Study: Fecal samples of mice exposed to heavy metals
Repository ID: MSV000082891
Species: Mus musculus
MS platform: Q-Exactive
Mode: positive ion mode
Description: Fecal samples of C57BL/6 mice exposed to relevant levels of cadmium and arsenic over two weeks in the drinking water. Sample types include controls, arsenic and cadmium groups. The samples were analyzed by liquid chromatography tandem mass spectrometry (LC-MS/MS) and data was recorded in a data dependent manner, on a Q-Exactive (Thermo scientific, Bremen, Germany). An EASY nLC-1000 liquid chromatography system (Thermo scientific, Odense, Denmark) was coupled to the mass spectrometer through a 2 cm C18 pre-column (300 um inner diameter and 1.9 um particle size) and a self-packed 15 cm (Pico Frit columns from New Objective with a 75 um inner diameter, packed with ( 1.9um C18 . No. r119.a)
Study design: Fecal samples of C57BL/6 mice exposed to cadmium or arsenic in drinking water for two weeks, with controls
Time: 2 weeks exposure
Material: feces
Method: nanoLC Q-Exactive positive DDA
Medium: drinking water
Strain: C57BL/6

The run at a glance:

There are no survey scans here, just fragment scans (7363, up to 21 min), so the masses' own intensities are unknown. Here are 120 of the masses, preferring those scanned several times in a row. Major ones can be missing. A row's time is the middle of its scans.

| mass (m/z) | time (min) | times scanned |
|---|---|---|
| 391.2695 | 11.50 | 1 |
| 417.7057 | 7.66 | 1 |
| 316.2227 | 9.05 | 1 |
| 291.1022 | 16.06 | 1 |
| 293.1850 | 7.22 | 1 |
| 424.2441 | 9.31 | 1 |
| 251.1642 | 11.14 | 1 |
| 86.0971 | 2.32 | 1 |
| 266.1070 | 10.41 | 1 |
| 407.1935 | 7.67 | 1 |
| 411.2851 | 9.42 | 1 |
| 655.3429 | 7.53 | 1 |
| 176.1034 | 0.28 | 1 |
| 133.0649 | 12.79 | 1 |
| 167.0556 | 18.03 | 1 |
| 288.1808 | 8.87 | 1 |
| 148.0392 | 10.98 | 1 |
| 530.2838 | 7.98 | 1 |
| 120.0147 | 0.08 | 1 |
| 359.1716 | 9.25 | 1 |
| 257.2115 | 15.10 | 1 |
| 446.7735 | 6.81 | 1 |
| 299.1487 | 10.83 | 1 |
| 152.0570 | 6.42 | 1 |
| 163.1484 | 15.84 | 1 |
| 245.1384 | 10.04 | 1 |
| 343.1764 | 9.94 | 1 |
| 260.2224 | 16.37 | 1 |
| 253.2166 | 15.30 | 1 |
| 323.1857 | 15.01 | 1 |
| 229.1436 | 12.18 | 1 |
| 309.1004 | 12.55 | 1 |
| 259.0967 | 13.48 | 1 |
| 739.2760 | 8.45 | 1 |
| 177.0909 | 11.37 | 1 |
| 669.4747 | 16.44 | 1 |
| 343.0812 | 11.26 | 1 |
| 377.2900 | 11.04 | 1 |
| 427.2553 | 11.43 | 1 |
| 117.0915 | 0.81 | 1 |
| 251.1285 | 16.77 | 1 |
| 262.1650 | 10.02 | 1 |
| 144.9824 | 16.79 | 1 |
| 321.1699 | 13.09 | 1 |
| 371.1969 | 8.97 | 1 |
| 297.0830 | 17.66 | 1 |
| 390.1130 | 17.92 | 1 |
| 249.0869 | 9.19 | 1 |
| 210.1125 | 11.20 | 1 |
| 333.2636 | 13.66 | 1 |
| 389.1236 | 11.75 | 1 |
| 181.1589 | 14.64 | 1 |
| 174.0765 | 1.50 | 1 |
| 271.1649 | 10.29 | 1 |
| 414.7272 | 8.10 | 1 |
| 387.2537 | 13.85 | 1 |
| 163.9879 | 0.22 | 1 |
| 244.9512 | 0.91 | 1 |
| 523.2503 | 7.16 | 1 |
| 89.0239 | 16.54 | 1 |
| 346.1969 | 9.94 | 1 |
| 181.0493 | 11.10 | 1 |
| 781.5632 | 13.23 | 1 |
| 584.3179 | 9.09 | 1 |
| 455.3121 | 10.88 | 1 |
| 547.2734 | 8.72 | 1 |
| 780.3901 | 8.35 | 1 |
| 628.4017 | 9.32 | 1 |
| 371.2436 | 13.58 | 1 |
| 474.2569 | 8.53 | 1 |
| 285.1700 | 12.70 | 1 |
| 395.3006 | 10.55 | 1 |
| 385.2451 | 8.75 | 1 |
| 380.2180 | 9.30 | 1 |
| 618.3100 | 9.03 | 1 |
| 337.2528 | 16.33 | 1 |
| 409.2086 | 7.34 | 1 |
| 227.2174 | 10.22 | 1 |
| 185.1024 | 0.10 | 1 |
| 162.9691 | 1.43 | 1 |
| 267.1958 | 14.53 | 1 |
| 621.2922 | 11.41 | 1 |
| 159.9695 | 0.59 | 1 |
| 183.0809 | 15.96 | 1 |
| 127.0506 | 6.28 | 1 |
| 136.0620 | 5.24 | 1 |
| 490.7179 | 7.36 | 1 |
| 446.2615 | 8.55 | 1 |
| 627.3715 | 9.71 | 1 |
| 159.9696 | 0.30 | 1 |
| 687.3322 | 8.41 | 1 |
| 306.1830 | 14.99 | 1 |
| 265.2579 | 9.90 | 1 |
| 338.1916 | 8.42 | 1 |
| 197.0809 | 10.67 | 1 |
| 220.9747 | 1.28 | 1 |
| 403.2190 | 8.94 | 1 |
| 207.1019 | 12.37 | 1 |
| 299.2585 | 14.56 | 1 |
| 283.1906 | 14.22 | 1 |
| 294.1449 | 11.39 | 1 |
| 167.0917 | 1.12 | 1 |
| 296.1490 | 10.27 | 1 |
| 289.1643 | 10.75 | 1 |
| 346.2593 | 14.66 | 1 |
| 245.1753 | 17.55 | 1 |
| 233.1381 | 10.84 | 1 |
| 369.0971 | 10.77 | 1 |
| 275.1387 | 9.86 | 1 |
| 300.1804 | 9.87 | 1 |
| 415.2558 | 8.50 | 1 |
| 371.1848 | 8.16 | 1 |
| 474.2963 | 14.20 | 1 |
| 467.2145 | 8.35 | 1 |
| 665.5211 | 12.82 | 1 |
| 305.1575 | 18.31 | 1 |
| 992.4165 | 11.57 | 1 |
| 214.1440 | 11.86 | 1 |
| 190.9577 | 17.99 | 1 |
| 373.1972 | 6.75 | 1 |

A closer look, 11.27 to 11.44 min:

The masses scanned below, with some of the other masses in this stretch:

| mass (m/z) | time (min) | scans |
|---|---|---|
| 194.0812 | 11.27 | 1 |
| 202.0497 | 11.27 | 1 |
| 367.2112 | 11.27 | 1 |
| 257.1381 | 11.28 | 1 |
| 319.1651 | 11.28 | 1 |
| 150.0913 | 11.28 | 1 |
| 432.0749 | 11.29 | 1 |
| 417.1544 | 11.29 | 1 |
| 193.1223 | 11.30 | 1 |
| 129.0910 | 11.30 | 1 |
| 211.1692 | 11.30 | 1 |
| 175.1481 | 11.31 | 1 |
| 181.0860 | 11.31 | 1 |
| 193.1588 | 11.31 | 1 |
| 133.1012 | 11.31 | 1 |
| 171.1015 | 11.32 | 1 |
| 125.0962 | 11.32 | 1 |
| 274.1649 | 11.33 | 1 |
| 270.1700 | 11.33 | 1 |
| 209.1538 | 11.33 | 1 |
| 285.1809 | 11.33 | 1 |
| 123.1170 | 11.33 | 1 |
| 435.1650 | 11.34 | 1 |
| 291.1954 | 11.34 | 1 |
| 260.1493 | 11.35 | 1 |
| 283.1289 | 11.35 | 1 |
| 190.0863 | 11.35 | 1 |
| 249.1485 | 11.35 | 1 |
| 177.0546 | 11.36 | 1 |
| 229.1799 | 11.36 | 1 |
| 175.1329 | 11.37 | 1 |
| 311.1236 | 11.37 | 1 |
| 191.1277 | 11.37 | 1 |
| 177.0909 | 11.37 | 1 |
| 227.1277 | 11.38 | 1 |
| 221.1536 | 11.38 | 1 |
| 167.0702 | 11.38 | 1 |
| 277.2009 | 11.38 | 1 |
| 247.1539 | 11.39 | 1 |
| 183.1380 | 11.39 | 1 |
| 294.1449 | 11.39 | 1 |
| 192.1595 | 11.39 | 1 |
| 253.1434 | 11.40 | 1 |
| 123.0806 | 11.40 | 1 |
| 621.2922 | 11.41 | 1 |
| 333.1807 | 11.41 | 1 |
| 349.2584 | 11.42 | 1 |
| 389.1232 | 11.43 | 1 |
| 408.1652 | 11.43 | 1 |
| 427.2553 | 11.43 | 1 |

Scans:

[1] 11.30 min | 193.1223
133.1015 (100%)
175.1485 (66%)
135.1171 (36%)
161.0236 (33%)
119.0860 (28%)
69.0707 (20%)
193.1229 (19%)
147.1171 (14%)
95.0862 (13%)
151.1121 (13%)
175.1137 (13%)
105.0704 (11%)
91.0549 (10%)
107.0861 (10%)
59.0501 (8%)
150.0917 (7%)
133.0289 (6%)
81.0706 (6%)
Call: Ion formula C12H17O2+; adduct and structure open.
Annotated peaks: m/z 193.1229 C12H17O2+ (precursor); m/z 151.1121 C10H15O+ (loss of C2H2O); m/z 147.1171 C11H15+ (loss of CH2O2); m/z 135.1171 C10H15+ (loss of C2H2O2); m/z 133.1015 C10H13+ (loss of C2H4O2); m/z 119.0860 C9H11+ (loss of C3H6O2); m/z 107.0861 C8H11+ (loss of C4H6O2); m/z 105.0704 C8H9+ (loss of C4H8O2); m/z 95.0862 C7H11+ (loss of C5H6O2); m/z 91.0549 C7H7+ (loss of C5H10O2); m/z 81.0706 C6H9+ (loss of C6H8O2); m/z 69.0707 C5H9+ (loss of C7H8O2); m/z 59.0501 C3H7O+ (loss of C9H10O)

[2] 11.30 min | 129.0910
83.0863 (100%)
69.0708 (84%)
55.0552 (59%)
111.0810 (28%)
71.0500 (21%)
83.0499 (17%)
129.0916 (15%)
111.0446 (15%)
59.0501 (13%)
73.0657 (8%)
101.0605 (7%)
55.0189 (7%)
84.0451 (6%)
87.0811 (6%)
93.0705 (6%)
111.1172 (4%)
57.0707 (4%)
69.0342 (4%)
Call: Ion C7H13O2+, likely [M+H]+ of C7H12O2; structure open.
Annotated peaks: m/z 129.0916 C7H13O2+ (precursor); m/z 111.0810 C7H11O+ (loss of H2O); m/z 101.0605 C5H9O2+ (loss of C2H4); m/z 93.0705 C7H9+ (loss of 2 H2O); m/z 87.0811 C5H11O+ (loss of C2H2O); m/z 83.0863 C6H11+ (loss of CH2O2); m/z 83.0499 C5H7O+ (loss of C2H6O); m/z 73.0657 C4H9O+ (loss of C3H4O); m/z 71.0500 C4H7O+ (loss of C3H6O); m/z 69.0708 C5H9+ (loss of C2H4O2); m/z 59.0501 C3H7O+ (loss of C4H6O); m/z 55.0552 C4H7+ (loss of C3H6O2); m/z 55.0189 C3H3O+ (loss of C4H10O)

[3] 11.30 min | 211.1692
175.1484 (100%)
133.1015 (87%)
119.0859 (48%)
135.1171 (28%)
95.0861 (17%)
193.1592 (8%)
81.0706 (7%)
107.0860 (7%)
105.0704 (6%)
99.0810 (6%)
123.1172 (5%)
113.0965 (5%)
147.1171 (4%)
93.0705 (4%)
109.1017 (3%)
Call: Ion C13H23O2+, likely [M+H]+ of C13H22O2; structure open.
Annotated peaks: m/z 193.1592 C13H21O+ (loss of H2O); m/z 175.1484 C13H19+ (loss of 2 H2O); m/z 147.1171 C11H15+; m/z 135.1171 C10H15+ (loss of C3H8O2); m/z 133.1015 C10H13+; m/z 123.1172 C9H15+ (loss of C4H8O2); m/z 113.0965 C7H13O+ (loss of C6H10O); m/z 107.0860 C8H11+ (loss of C5H12O2); m/z 105.0704 C8H9+; m/z 99.0810 C6H11O+ (loss of C7H12O); m/z 95.0861 C7H11+ (loss of C6H12O2); m/z 81.0706 C6H9+ (loss of C7H14O2)

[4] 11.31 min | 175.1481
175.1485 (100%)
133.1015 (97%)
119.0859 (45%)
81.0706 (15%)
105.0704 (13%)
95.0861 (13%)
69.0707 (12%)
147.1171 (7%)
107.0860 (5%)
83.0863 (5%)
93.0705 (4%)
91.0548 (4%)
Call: Ion formula C13H19+; adduct and structure open.
Annotated peaks: m/z 175.1485 C13H19+ (precursor); m/z 147.1171 C11H15+ (loss of C2H4); m/z 133.1015 C10H13+ (loss of C3H6); m/z 119.0859 C9H11+ (loss of C4H8); m/z 107.0860 C8H11+ (loss of C5H8); m/z 105.0704 C8H9+ (loss of C5H10); m/z 95.0861 C7H11+ (loss of C6H8); m/z 93.0705 C7H9+ (loss of C6H10); m/z 91.0548 C7H7+ (loss of C6H12); m/z 83.0863 C6H11+ (loss of C7H8); m/z 81.0706 C6H9+ (loss of C7H10); m/z 69.0707 C5H9+ (loss of C8H10)
Ranked candidates for C13H20O [M+H-H2O]+: 2,5,5-trimethyl-1,3,6,7-tetrahydronaphthalen-2-ol, CC1(O)CC=C2C(=CCCC2(C)C)C1, p=0.12; CC1=CC2=CC(O)CC(C)(C)C2CC1 (in silico), p=0.03; something else, p=0.85

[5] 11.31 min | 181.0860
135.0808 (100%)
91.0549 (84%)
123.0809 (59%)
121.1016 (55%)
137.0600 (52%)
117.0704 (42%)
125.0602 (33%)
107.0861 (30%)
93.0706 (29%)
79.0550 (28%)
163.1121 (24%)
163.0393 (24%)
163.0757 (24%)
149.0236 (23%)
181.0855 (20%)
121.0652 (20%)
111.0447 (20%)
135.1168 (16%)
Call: Ion formula C10H13O3+; adduct and structure open.
Annotated peaks: m/z 181.0855 C10H13O3+ (precursor); m/z 163.0757 C10H11O2+ (loss of H2O); m/z 137.0600 C8H9O2+ (loss of C2H4O); m/z 135.0808 C9H11O+ (loss of CH2O2); m/z 125.0602 C7H9O2+ (loss of C3H4O); m/z 123.0809 C8H11O+ (loss of C2H2O2); m/z 121.0652 C8H9O+ (loss of C2H4O2); m/z 117.0704 C9H9+ (loss of CH2O2 + H2O); m/z 111.0447 C6H7O2+ (loss of C4H6O); m/z 107.0861 C8H11+ (loss of C2H2O3); m/z 93.0706 C7H9+ (loss of C3H4O3); m/z 91.0549 C7H7+ (loss of C3H6O3); m/z 79.0550 C6H7+ (loss of C4H6O3)

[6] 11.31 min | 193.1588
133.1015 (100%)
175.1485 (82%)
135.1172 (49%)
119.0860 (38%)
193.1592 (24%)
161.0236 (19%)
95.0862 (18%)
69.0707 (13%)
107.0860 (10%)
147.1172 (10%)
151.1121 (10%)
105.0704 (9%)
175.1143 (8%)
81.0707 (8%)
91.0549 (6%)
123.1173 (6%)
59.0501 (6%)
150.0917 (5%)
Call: Ion formula C13H21O+; adduct and structure open.
Annotated peaks: m/z 193.1592 C13H21O+ (precursor); m/z 175.1485 C13H19+ (loss of H2O); m/z 151.1121 C10H15O+ (loss of C3H6); m/z 147.1172 C11H15+ (loss of C2H6O); m/z 135.1172 C10H15+ (loss of C3H6O); m/z 133.1015 C10H13+ (loss of C3H8O); m/z 123.1173 C9H15+ (loss of C4H6O); m/z 119.0860 C9H11+ (loss of C4H10O); m/z 107.0860 C8H11+ (loss of C5H10O); m/z 105.0704 C8H9+ (loss of C5H12O); m/z 95.0862 C7H11+ (loss of C6H10O); m/z 91.0549 C7H7+ (loss of C6H14O); m/z 81.0707 C6H9+ (loss of C7H12O); m/z 69.0707 C5H9+ (loss of C8H12O); m/z 59.0501 C3H7O+ (loss of C10H14)

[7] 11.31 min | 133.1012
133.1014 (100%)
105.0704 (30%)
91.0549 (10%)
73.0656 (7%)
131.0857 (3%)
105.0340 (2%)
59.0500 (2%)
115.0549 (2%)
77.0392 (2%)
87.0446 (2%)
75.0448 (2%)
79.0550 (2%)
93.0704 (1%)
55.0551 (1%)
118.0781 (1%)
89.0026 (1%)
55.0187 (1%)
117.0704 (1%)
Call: Ion formula C10H13+; adduct and structure open.
Annotated peaks: m/z 133.1014 C10H13+ (precursor); m/z 105.0704 C8H9+ (loss of C2H4); m/z 93.0704 C7H9+ (loss of C3H4); m/z 91.0549 C7H7+ (loss of C3H6); m/z 79.0550 C6H7+ (loss of C4H6); m/z 77.0392 C6H5+ (loss of C4H8); m/z 55.0551 C4H7+ (loss of C6H6)

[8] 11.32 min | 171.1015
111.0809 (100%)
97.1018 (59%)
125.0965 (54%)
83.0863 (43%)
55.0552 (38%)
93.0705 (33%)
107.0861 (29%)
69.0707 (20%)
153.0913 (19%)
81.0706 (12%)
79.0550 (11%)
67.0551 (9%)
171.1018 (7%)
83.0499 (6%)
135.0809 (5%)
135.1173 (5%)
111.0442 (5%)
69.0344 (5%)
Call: Ion formula C9H15O3+; adduct and structure open.
Annotated peaks: m/z 171.1018 C9H15O3+ (precursor); m/z 153.0913 C9H13O2+ (loss of H2O); m/z 135.0809 C9H11O+ (loss of 2 H2O); m/z 125.0965 C8H13O+ (loss of CH2O2); m/z 111.0809 C7H11O+ (loss of C2H4O2); m/z 111.0442 C6H7O2+ (loss of C3H8O); m/z 107.0861 C8H11+ (loss of CH2O2 + H2O); m/z 97.1018 C7H13+ (loss of C2H2O3); m/z 93.0705 C7H9+ (loss of C2H6O3); m/z 83.0863 C6H11+ (loss of C3H4O3); m/z 83.0499 C5H7O+ (loss of C4H8O2); m/z 81.0706 C6H9+ (loss of C3H6O3); m/z 79.0550 C6H7+ (loss of C3H8O3); m/z 69.0707 C5H9+ (loss of C4H6O3); m/z 69.0344 C4H5O+ (loss of C5H10O2); m/z 67.0551 C5H7+ (loss of C4H8O3); m/z 55.0552 C4H7+ (loss of C5H8O3)

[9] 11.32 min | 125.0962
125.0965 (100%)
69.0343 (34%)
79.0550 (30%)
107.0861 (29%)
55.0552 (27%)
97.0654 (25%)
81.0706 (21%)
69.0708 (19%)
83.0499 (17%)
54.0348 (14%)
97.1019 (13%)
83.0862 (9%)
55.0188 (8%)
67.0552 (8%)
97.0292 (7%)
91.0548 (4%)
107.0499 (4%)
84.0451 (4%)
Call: Ion formula C8H13O+; adduct and structure open.
Annotated peaks: m/z 125.0965 C8H13O+ (precursor); m/z 107.0861 C8H11+ (loss of H2O); m/z 97.1019 C7H13+ (loss of CO); m/z 97.0654 C6H9O+ (loss of C2H4); m/z 91.0548 C7H7+; m/z 83.0862 C6H11+ (loss of C2H2O); m/z 83.0499 C5H7O+ (loss of C3H6); m/z 81.0706 C6H9+ (loss of C2H4O); m/z 79.0550 C6H7+ (loss of C2H6O); m/z 69.0708 C5H9+ (loss of C3H4O); m/z 69.0343 C4H5O+ (loss of C4H8); m/z 67.0552 C5H7+ (loss of C3H6O); m/z 55.0552 C4H7+ (loss of C4H6O); m/z 55.0188 C3H3O+ (loss of C5H10)

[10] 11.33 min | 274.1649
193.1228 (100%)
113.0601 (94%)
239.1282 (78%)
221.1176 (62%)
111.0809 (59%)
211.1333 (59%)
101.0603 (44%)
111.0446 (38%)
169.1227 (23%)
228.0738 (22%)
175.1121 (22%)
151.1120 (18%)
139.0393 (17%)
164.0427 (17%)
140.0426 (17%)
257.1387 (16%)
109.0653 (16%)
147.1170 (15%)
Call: Ion formula C13H24NO5+; adduct and structure open.
Annotated peaks: m/z 257.1387 C13H21O5+ (loss of NH3); m/z 239.1282 C13H19O4+ (loss of H2O + NH3); m/z 221.1176 C13H17O3+ (loss of 2 H2O + NH3); m/z 211.1333 C12H19O3+ (loss of CH5NO2); m/z 193.1228 C12H17O2+; m/z 175.1121 C12H15O+; m/z 169.1227 C10H17O2+ (loss of C3H7NO3); m/z 151.1120 C10H15O+ (loss of C3H9NO4); m/z 147.1170 C11H15+; m/z 139.0393 C7H7O3+; m/z 113.0601 C6H9O2+ (loss of C7H15NO3); m/z 111.0809 C7H11O+ (loss of C6H13NO4); m/z 111.0446 C6H7O2+ (loss of C7H17NO3); m/z 109.0653 C7H9O+ (loss of C6H15NO4); m/z 101.0603 C5H9O2+ (loss of C8H15NO3)

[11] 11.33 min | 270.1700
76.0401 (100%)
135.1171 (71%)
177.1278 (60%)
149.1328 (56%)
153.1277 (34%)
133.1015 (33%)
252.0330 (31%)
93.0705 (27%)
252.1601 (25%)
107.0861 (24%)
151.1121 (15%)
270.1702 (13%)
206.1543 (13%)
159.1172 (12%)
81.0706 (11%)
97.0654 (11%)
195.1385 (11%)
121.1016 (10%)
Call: Ion formula C14H24NO4+; adduct and structure open. Likely class: Carboxylic acids and derivatives.
Annotated peaks: m/z 270.1702 C14H24NO4+ (precursor); m/z 252.1601 C14H22NO3+ (loss of H2O); m/z 206.1543 C13H20NO+ (loss of CH2O2 + H2O); m/z 195.1385 C12H19O2+ (loss of C2H5NO2); m/z 177.1278 C12H17O+ (loss of C2H7NO3); m/z 159.1172 C12H15+; m/z 153.1277 C10H17O+ (loss of C4H7NO3); m/z 151.1121 C10H15O+ (loss of C4H9NO3); m/z 149.1328 C11H17+ (loss of C3H7NO4); m/z 135.1171 C10H15+ (loss of C4H9NO4); m/z 133.1015 C10H13+ (loss of C4H11NO4); m/z 121.1016 C9H13+ (loss of C5H11NO4); m/z 107.0861 C8H11+ (loss of C6H13NO4); m/z 97.0654 C6H9O+ (loss of C8H15NO3); m/z 93.0705 C7H9+ (loss of C7H15NO4); m/z 81.0706 C6H9+ (loss of C8H15NO4); m/z 76.0401 C2H6NO2+ (loss of C12H18O2)
Ranked candidates for C14H23NO4 [M+H]+: CCCCCC1C(=O)CCC1CC(=O)NCC(=O)O (in silico), p=0.12; something else, p=0.88

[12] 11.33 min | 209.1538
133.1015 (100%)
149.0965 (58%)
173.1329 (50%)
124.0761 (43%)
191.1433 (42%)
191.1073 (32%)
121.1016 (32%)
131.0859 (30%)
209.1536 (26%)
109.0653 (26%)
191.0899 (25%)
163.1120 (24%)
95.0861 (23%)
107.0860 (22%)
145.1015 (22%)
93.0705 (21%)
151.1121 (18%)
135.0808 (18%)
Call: Ion formula C13H21O2+; adduct and structure open.
Annotated peaks: m/z 209.1536 C13H21O2+ (precursor); m/z 191.1433 C13H19O+ (loss of H2O); m/z 173.1329 C13H17+ (loss of 2 H2O); m/z 163.1120 C11H15O+ (loss of C2H6O); m/z 151.1121 C10H15O+ (loss of C3H6O); m/z 149.0965 C10H13O+ (loss of C3H8O); m/z 145.1015 C11H13+; m/z 135.0808 C9H11O+ (loss of C4H10O); m/z 133.1015 C10H13+ (loss of C3H8O2); m/z 131.0859 C10H11+; m/z 121.1016 C9H13+ (loss of C4H8O2); m/z 109.0653 C7H9O+ (loss of C6H12O); m/z 107.0860 C8H11+ (loss of C5H10O2); m/z 95.0861 C7H11+ (loss of C6H10O2); m/z 93.0705 C7H9+ (loss of C6H12O2)

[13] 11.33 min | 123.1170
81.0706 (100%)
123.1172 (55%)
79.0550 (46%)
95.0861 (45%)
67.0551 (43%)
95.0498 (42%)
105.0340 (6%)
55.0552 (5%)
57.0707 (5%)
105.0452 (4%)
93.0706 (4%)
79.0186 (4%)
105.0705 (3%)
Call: Ion formula C9H15+; adduct and structure open.
Annotated peaks: m/z 123.1172 C9H15+ (precursor); m/z 95.0861 C7H11+ (loss of C2H4); m/z 93.0706 C7H9+ (loss of C2H6); m/z 81.0706 C6H9+ (loss of C3H6); m/z 79.0550 C6H7+ (loss of C3H8); m/z 67.0551 C5H7+ (loss of C4H8); m/z 57.0707 C4H9+ (loss of C5H6); m/z 55.0552 C4H7+ (loss of C5H8)

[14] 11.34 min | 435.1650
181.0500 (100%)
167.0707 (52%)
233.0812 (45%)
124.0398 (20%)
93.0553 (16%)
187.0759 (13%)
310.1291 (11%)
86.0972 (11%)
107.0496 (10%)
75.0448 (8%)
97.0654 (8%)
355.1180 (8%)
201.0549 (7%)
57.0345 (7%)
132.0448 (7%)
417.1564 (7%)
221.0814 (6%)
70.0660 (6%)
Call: By mass alone: 124.0398 C6H6NO2+, 107.0496 C7H7O+, 97.0654 C6H9O+, 93.0553 C3H9O3+, 86.0972 C5H12N+, 75.0448 C3H7O2+, 70.0660 C4H8N+, 57.0345 C3H5O+. No confident formula. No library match.

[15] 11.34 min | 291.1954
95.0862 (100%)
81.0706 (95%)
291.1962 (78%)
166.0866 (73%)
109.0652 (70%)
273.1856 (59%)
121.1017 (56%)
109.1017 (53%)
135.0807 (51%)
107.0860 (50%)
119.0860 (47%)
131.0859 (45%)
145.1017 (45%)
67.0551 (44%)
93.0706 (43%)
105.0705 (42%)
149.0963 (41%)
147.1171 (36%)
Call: Ion formula C18H27O3+; adduct and structure open.
Annotated peaks: m/z 291.1962 C18H27O3+ (precursor); m/z 273.1856 C18H25O2+ (loss of H2O); m/z 149.0963 C10H13O+ (loss of C8H14O2); m/z 147.1171 C11H15+ (loss of C7H12O3); m/z 145.1017 C11H13+ (loss of C7H14O3); m/z 135.0807 C9H11O+ (loss of C9H16O2); m/z 131.0859 C10H11+ (loss of C8H16O3); m/z 121.1017 C9H13+ (loss of C9H14O3); m/z 119.0860 C9H11+ (loss of C9H16O3); m/z 109.1017 C8H13+ (loss of C10H14O3); m/z 109.0652 C7H9O+ (loss of C11H18O2); m/z 107.0860 C8H11+ (loss of C10H16O3); m/z 105.0705 C8H9+ (loss of C10H18O3); m/z 95.0862 C7H11+ (loss of C11H16O3); m/z 93.0706 C7H9+ (loss of C11H18O3); m/z 81.0706 C6H9+; m/z 67.0551 C5H7+

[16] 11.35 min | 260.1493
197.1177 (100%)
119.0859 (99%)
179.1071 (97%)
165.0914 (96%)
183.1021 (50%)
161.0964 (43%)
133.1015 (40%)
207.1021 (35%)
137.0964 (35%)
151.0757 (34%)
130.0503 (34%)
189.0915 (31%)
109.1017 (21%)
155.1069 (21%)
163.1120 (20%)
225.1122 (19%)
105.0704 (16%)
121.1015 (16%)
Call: Ion formula C12H22NO5+; adduct and structure open.
Annotated peaks: m/z 225.1122 C12H17O4+ (loss of H2O + NH3); m/z 207.1021 C12H15O3+ (loss of 2 H2O + NH3); m/z 197.1177 C11H17O3+ (loss of CH5NO2); m/z 189.0915 C12H13O2+; m/z 183.1021 C10H15O3+ (loss of C2H7NO2); m/z 179.1071 C11H15O2+; m/z 165.0914 C10H13O2+; m/z 163.1120 C11H15O+; m/z 161.0964 C11H13O+; m/z 155.1069 C9H15O2+ (loss of C3H7NO3); m/z 151.0757 C9H11O2+; m/z 137.0964 C9H13O+ (loss of C3H9NO4); m/z 133.1015 C10H13+; m/z 121.1015 C9H13+ (loss of C3H9NO5); m/z 119.0859 C9H11+; m/z 109.1017 C8H13+ (loss of C4H9NO5); m/z 105.0704 C8H9+

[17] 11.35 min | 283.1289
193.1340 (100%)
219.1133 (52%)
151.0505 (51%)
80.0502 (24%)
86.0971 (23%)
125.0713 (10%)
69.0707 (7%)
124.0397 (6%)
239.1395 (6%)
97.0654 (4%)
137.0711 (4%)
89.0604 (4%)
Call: Ion C13H19N2O5+, likely [M+H]+ of C13H18N2O5; structure open. Likely class: Carboxylic acids and derivatives.
Annotated peaks: m/z 239.1395 C12H19N2O3+ (loss of CO2); m/z 219.1133 C12H15N2O2+ (loss of CH2O2 + H2O); m/z 193.1340 C11H17N2O+ (loss of C2H2O4); m/z 151.0505 C7H7N2O2+ (loss of C6H12O3); m/z 137.0711 C7H9N2O+ (loss of C6H10O4); m/z 125.0713 C6H9N2O+ (loss of C7H10O4); m/z 124.0397 C6H6NO2+ (loss of C7H13NO3); m/z 97.0654 C6H9O+ (loss of C7H10N2O4); m/z 86.0971 C5H12N+ (loss of C8H7NO5); m/z 80.0502 C5H6N+; m/z 69.0707 C5H9+
Ranked candidates for C13H18N2O5 [M+H]+: CCC(C)C(NC(=O)Cn1cccc1C(=O)O)C(=O)O (in silico), p=0.21; something else, p=0.79

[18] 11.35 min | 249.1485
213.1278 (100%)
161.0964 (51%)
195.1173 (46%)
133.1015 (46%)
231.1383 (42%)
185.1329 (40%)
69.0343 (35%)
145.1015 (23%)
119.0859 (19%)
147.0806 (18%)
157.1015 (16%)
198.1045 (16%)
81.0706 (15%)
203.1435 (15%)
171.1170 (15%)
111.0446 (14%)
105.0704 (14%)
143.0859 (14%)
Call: Ion C15H21O3+, likely [M+H]+ of C15H20O3; structure open.
Annotated peaks: m/z 231.1383 C15H19O2+ (loss of H2O); m/z 213.1278 C15H17O+ (loss of 2 H2O); m/z 203.1435 C14H19O+ (loss of CH2O2); m/z 198.1045 C14H14O+•; m/z 195.1173 C15H15+ (loss of 3 H2O); m/z 185.1329 C14H17+ (loss of CH2O2 + H2O); m/z 171.1170 C13H15+ (loss of C2H6O3); m/z 161.0964 C11H13O+ (loss of C4H8O2); m/z 157.1015 C12H13+ (loss of C3H8O3); m/z 147.0806 C10H11O+ (loss of C5H10O2); m/z 145.1015 C11H13+ (loss of C4H8O3); m/z 143.0859 C11H11+ (loss of C4H10O3); m/z 133.1015 C10H13+ (loss of C5H8O3); m/z 119.0859 C9H11+ (loss of C6H10O3); m/z 111.0446 C6H7O2+ (loss of C9H14O); m/z 105.0704 C8H9+ (loss of C7H12O3); m/z 81.0706 C6H9+ (loss of C9H12O3); m/z 69.0343 C4H5O+ (loss of C11H16O2)

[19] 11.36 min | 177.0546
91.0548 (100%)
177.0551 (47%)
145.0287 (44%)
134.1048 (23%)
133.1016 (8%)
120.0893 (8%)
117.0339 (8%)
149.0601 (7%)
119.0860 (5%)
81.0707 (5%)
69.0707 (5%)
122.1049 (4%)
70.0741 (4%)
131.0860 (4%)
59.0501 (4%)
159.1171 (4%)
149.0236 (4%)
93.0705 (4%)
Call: Ion formula C10H9O3+; adduct and structure open.
Annotated peaks: m/z 177.0551 C10H9O3+ (precursor); m/z 149.0601 C9H9O2+ (loss of CO); m/z 145.0287 C9H5O2+ (loss of CH4O); m/z 117.0339 C8H5O+ (loss of C2H4O2); m/z 91.0548 C7H7+ (loss of C3H2O3)

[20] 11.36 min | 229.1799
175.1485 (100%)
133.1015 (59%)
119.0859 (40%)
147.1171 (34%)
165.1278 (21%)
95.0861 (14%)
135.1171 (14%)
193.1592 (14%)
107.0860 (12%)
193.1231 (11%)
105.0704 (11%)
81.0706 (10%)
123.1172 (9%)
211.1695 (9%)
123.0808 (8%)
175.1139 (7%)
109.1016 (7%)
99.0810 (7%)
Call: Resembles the [M+H]+ spectrum of 12-Hydroxy lauric acid (O=C(O)CCCCCCCCCCCO, m/z 217.1798); the precursor differs by +C. Ion C13H25O3+, neutral C13H24O3. The formula is firmer than the structure.
Annotated peaks: m/z 211.1695 C13H23O2+ (loss of H2O); m/z 193.1592 C13H21O+ (loss of 2 H2O); m/z 175.1485 C13H19+ (loss of 3 H2O); m/z 147.1171 C11H15+; m/z 135.1171 C10H15+; m/z 133.1015 C10H13+; m/z 123.1172 C9H15+ (loss of C4H10O3); m/z 123.0808 C8H11O+; m/z 119.0859 C9H11+; m/z 109.1016 C8H13+ (loss of C5H12O3); m/z 107.0860 C8H11+; m/z 105.0704 C8H9+; m/z 99.0810 C6H11O+ (loss of C7H14O2); m/z 95.0861 C7H11+ (loss of C6H14O3); m/z 81.0706 C6H9+ (loss of C7H16O3)

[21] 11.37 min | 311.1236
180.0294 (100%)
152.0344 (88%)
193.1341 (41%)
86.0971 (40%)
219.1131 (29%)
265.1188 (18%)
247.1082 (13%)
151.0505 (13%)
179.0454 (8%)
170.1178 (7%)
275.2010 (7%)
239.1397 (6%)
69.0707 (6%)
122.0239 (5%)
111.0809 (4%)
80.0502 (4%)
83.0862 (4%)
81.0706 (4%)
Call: Ion C14H19N2O6+, likely [M+H]+ of C14H18N2O6; structure open. Likely class: Carboxylic acids and derivatives.
Annotated peaks: m/z 265.1188 C13H17N2O4+ (loss of CH2O2); m/z 247.1082 C13H15N2O3+ (loss of CH2O2 + H2O); m/z 239.1397 C12H19N2O3+ (loss of C2O3); m/z 219.1131 C12H15N2O2+ (loss of C2H4O4); m/z 193.1341 C11H17N2O+ (loss of C3H2O5); m/z 180.0294 C8H6NO4+ (loss of C6H13NO2); m/z 179.0454 C8H7N2O3+ (loss of C6H12O3); m/z 170.1178 C9H16NO2+ (loss of C5H3NO4); m/z 152.0344 C7H6NO3+ (loss of C7H13NO3); m/z 151.0505 C7H7N2O2+ (loss of C7H12O4); m/z 122.0239 C6H4NO2+ (loss of C8H15NO4); m/z 111.0809 C7H11O+; m/z 86.0971 C5H12N+; m/z 69.0707 C5H9+

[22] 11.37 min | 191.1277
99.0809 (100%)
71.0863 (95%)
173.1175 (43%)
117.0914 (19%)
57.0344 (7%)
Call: Ion C9H19O4+, likely [M+H]+ of C9H18O4; structure open.
Annotated peaks: m/z 173.1175 C9H17O3+ (loss of H2O); m/z 117.0914 C6H13O2+ (loss of C3H6O2); m/z 99.0809 C6H11O+ (loss of C3H8O3); m/z 71.0863 C5H11+ (loss of C4H8O4); m/z 57.0344 C3H5O+ (loss of C6H14O3)
Ranked candidates for C9H18O4 [M+H]+: [(2R)-2,3-dihydroxypropyl] hexanoate, CCCCCC(=O)OCC(O)CO, p=0.49; something else, p=0.51

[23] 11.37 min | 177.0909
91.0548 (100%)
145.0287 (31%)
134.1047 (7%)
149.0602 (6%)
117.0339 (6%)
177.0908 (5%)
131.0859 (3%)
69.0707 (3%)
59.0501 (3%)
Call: Ion formula C11H13O2+; adduct and structure open.
Annotated peaks: m/z 177.0908 C11H13O2+ (precursor); m/z 149.0602 C9H9O2+ (loss of C2H4); m/z 117.0339 C8H5O+ (loss of C3H8O); m/z 91.0548 C7H7+ (loss of C4H6O2)

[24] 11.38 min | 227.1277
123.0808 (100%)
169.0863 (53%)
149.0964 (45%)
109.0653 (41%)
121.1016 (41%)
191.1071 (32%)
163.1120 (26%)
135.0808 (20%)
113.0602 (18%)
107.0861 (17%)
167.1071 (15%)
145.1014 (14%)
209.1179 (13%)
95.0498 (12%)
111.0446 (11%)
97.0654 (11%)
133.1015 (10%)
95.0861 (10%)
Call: Ion formula C12H19O4+; adduct and structure open. May be an in-source fragment.
Annotated peaks: m/z 209.1179 C12H17O3+ (loss of H2O); m/z 191.1071 C12H15O2+ (loss of 2 H2O); m/z 169.0863 C9H13O3+ (loss of C3H6O); m/z 167.1071 C10H15O2+ (loss of C2H4O2); m/z 163.1120 C11H15O+ (loss of CH2O2 + H2O); m/z 149.0964 C10H13O+ (loss of C2H6O3); m/z 145.1014 C11H13+; m/z 135.0808 C9H11O+ (loss of C3H8O3); m/z 133.1015 C10H13+ (loss of C2H6O4); m/z 123.0808 C8H11O+ (loss of C4H8O3); m/z 121.1016 C9H13+ (loss of C3H6O4); m/z 113.0602 C6H9O2+ (loss of C6H10O2); m/z 111.0446 C6H7O2+ (loss of C6H12O2); m/z 109.0653 C7H9O+ (loss of C5H10O3); m/z 107.0861 C8H11+ (loss of C4H8O4); m/z 97.0654 C6H9O+ (loss of C6H10O3); m/z 95.0861 C7H11+ (loss of C5H8O4); m/z 95.0498 C6H7O+ (loss of C6H12O3)

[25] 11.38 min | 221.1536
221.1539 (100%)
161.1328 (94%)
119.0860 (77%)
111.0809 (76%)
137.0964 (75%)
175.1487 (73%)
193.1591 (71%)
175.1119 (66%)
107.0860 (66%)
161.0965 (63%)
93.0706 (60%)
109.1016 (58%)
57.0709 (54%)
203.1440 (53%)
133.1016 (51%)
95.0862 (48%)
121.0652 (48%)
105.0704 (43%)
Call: Ion formula C14H21O2+; adduct and structure open.
Annotated peaks: m/z 221.1539 C14H21O2+ (precursor); m/z 203.1440 C14H19O+ (loss of H2O); m/z 193.1591 C13H21O+ (loss of CO); m/z 175.1487 C13H19+ (loss of CH2O2); m/z 175.1119 C12H15O+ (loss of C2H6O); m/z 161.1328 C12H17+ (loss of C2H4O2); m/z 161.0965 C11H13O+ (loss of C3H8O); m/z 137.0964 C9H13O+ (loss of C5H8O); m/z 133.1016 C10H13+ (loss of C4H8O2); m/z 121.0652 C8H9O+ (loss of C6H12O); m/z 119.0860 C9H11+ (loss of C5H10O2); m/z 111.0809 C7H11O+ (loss of C7H10O); m/z 109.1016 C8H13+ (loss of C6H8O2); m/z 107.0860 C8H11+ (loss of C6H10O2); m/z 105.0704 C8H9+ (loss of C6H12O2); m/z 95.0862 C7H11+ (loss of C7H10O2); m/z 93.0706 C7H9+ (loss of C7H12O2); m/z 57.0709 C4H9+ (loss of C10H12O2)

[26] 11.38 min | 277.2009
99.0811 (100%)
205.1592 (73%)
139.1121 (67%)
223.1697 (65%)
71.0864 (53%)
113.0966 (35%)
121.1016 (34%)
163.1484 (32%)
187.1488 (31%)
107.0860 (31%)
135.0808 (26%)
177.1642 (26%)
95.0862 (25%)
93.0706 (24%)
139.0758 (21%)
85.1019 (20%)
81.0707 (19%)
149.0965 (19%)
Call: Ion C14H29O5+, likely [M+H]+ of C14H28O5; structure open.
Annotated peaks: m/z 223.1697 C14H23O2+ (loss of 3 H2O); m/z 205.1592 C14H21O+; m/z 187.1488 C14H19+; m/z 177.1642 C13H21+; m/z 163.1484 C12H19+; m/z 149.0965 C10H13O+; m/z 139.1121 C9H15O+; m/z 139.0758 C8H11O2+; m/z 135.0808 C9H11O+; m/z 121.1016 C9H13+; m/z 113.0966 C7H13O+ (loss of C7H16O4); m/z 107.0860 C8H11+; m/z 99.0811 C6H11O+ (loss of C8H18O4); m/z 95.0862 C7H11+; m/z 93.0706 C7H9+; m/z 85.1019 C6H13+ (loss of C8H16O5); m/z 81.0707 C6H9+; m/z 71.0864 C5H11+

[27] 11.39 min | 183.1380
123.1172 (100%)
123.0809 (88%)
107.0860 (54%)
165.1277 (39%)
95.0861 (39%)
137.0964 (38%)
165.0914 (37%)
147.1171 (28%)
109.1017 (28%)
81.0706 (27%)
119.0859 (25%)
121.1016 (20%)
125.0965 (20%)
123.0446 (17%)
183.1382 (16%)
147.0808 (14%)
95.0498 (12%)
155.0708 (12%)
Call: Ion formula C11H19O2+; adduct and structure open.
Annotated peaks: m/z 183.1382 C11H19O2+ (precursor); m/z 165.1277 C11H17O+ (loss of H2O); m/z 147.1171 C11H15+ (loss of 2 H2O); m/z 137.0964 C9H13O+ (loss of C2H6O); m/z 125.0965 C8H13O+ (loss of C3H6O); m/z 123.1172 C9H15+ (loss of C2H4O2); m/z 123.0809 C8H11O+ (loss of C3H8O); m/z 121.1016 C9H13+ (loss of C2H6O2); m/z 119.0859 C9H11+; m/z 109.1017 C8H13+ (loss of C3H6O2); m/z 107.0860 C8H11+ (loss of C3H8O2); m/z 95.0861 C7H11+ (loss of C4H8O2); m/z 95.0498 C6H7O+ (loss of C5H12O); m/z 81.0706 C6H9+ (loss of C5H10O2)

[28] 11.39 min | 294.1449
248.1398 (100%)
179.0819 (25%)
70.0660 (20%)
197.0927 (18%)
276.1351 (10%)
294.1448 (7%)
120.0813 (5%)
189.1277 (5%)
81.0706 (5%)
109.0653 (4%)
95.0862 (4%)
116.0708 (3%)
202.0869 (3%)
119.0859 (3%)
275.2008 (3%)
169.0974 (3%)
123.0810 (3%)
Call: Ion C14H20N3O4+, likely [M+H]+ of C14H19N3O4; structure open. Likely class: Carboxylic acids and derivatives.
Annotated peaks: m/z 294.1448 C14H20N3O4+ (precursor); m/z 276.1351 C14H18N3O3+ (loss of H2O); m/z 248.1398 C13H18N3O2+ (loss of CH2O2); m/z 197.0927 C9H13N2O3+ (loss of C5H7NO); m/z 189.1277 C13H17O+ (loss of CH3N3O3); m/z 179.0819 C9H11N2O2+ (loss of C5H9NO2); m/z 120.0813 C8H10N+ (loss of C6H10N2O4); m/z 109.0653 C7H9O+ (loss of C7H11N3O3); m/z 81.0706 C6H9+; m/z 70.0660 C4H8N+
Ranked candidates for C14H19N3O4 [M+H]+: CCc1n[nH]c(=O)c(C(=O)N2CCCC2C(=O)O)c1CC (in silico), p=0.11; something else, p=0.89

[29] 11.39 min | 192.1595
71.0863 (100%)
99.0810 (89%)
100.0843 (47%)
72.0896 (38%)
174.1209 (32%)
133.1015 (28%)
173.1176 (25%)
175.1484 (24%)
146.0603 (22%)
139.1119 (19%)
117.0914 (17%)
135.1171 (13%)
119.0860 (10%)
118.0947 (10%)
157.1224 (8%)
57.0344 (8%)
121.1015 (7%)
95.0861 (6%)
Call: Ion C9H22NO3+, likely [M+NH4]+ of C9H18O3; structure open. Some main peaks are unassigned, so the spectrum may be mixed.

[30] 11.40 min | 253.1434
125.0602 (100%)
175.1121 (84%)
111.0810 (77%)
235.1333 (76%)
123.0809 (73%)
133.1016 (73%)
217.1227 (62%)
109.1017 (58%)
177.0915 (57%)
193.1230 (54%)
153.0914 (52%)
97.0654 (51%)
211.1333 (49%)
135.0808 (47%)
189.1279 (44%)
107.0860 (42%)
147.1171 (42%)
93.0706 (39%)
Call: Ion formula C14H21O4+; adduct and structure open.
Annotated peaks: m/z 235.1333 C14H19O3+ (loss of H2O); m/z 217.1227 C14H17O2+ (loss of 2 H2O); m/z 211.1333 C12H19O3+ (loss of C2H2O); m/z 193.1230 C12H17O2+ (loss of C2H4O2); m/z 189.1279 C13H17O+ (loss of CH2O2 + H2O); m/z 177.0915 C11H13O2+ (loss of C3H8O2); m/z 175.1121 C12H15O+ (loss of C2H6O3); m/z 153.0914 C9H13O2+ (loss of C5H8O2); m/z 147.1171 C11H15+ (loss of C3H6O4); m/z 135.0808 C9H11O+ (loss of C5H10O3); m/z 133.1016 C10H13+ (loss of C4H8O4); m/z 125.0602 C7H9O2+ (loss of C7H12O2); m/z 123.0809 C8H11O+ (loss of C6H10O3); m/z 111.0810 C7H11O+ (loss of C7H10O3); m/z 109.1017 C8H13+ (loss of C6H8O4); m/z 107.0860 C8H11+ (loss of C6H10O4); m/z 97.0654 C6H9O+ (loss of C8H12O3); m/z 93.0706 C7H9+ (loss of C7H12O4)

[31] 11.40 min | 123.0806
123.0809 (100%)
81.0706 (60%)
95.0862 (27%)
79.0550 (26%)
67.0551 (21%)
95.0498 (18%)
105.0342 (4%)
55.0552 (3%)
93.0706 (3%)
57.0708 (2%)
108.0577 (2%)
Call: Ion formula C8H11O+; adduct and structure open.
Annotated peaks: m/z 123.0809 C8H11O+ (precursor); m/z 95.0862 C7H11+ (loss of CO); m/z 95.0498 C6H7O+ (loss of C2H4); m/z 93.0706 C7H9+ (loss of CH2O); m/z 81.0706 C6H9+ (loss of C2H2O); m/z 79.0550 C6H7+ (loss of C2H4O); m/z 67.0551 C5H7+ (loss of C3H4O); m/z 57.0708 C4H9+ (loss of C4H2O); m/z 55.0552 C4H7+ (loss of C4H4O)

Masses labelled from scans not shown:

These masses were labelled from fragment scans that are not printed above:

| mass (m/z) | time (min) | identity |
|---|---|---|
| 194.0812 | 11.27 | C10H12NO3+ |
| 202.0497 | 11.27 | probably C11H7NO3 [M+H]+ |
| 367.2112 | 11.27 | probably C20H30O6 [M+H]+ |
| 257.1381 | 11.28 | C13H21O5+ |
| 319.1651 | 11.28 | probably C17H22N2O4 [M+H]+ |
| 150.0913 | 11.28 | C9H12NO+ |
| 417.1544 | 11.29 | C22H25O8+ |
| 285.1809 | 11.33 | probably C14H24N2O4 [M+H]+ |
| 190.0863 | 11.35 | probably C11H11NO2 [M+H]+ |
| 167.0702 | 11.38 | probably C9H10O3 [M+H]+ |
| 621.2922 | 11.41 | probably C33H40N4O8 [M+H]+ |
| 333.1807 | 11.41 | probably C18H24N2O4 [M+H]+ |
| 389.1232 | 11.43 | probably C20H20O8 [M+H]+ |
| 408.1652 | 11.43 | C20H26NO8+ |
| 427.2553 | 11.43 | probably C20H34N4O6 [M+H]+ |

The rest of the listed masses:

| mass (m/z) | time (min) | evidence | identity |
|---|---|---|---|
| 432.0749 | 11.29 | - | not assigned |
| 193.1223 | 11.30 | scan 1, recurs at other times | C12H17O2+ (perhaps background, or a peak's tail) |
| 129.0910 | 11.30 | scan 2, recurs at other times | probably C7H12O2 [M+H]+ (perhaps background, or a peak's tail) |
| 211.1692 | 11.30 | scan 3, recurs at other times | probably C13H22O2 [M+H]+ (perhaps background, or a peak's tail) |
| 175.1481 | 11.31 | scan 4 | C13H19+ |
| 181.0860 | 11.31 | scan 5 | C10H13O3+ |
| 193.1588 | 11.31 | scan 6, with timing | probably [M+H-2H2O]+ of the molecule that gives 229.1799 (C13H24O3) |
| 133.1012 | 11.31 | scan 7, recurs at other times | C10H13+ (perhaps background, or a peak's tail) |
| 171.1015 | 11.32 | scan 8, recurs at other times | C9H15O3+ (perhaps background, or a peak's tail) |
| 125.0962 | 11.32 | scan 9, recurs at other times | C8H13O+ (perhaps background, or a peak's tail) |
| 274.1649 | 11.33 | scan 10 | C13H24NO5+ |
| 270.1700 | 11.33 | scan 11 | C14H24NO4+ |
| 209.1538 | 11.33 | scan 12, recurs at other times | C13H21O2+ (perhaps background, or a peak's tail) |
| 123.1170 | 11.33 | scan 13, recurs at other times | C9H15+ (perhaps background, or a peak's tail) |
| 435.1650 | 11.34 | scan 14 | not assigned |
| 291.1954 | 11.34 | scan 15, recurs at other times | C18H27O3+ (perhaps background, or a peak's tail) |
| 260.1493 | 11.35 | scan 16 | C12H22NO5+ |
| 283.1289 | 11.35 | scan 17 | probably C13H18N2O5 [M+H]+ |
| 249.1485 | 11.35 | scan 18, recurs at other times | probably C15H20O3 [M+H]+ (perhaps background, or a peak's tail) |
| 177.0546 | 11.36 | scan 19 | C10H9O3+ |
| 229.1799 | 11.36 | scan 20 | probably C13H24O3 [M+H]+ |
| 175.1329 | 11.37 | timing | probably [M+H]+ of the molecule that gives 192.1595 (C9H18O3) |
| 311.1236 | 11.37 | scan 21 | probably C14H18N2O6 [M+H]+ |
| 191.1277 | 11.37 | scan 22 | probably C9H18O4 [M+H]+ |
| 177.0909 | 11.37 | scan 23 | C11H13O2+ |
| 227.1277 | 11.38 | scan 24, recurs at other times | C12H19O4+ (perhaps background, or a peak's tail) |
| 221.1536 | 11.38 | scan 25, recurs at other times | C14H21O2+ (perhaps background, or a peak's tail) |
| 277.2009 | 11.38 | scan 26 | probably C14H28O5 [M+H]+ |
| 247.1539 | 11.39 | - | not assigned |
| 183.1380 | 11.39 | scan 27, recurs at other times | C11H19O2+ (perhaps background, or a peak's tail) |
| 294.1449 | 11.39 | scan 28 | probably C14H19N3O4 [M+H]+ |
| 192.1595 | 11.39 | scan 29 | probably C9H18O3 [M+NH4]+ (the spectrum may be mixed) |
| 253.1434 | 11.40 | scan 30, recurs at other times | C14H21O4+ (perhaps background, or a peak's tail) |
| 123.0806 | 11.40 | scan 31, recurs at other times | C8H11O+ (perhaps background, or a peak's tail) |
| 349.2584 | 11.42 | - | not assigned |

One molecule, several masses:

- At 11.36 min, 2 masses probably come from one molecule, C13H24O3: 229.1799 [M+H]+ and 193.1588 [M+H-2H2O]+.
- At 11.39 min, 2 masses probably come from one molecule, C9H18O3: 192.1595 [M+NH4]+ and 175.1329 [M+H]+.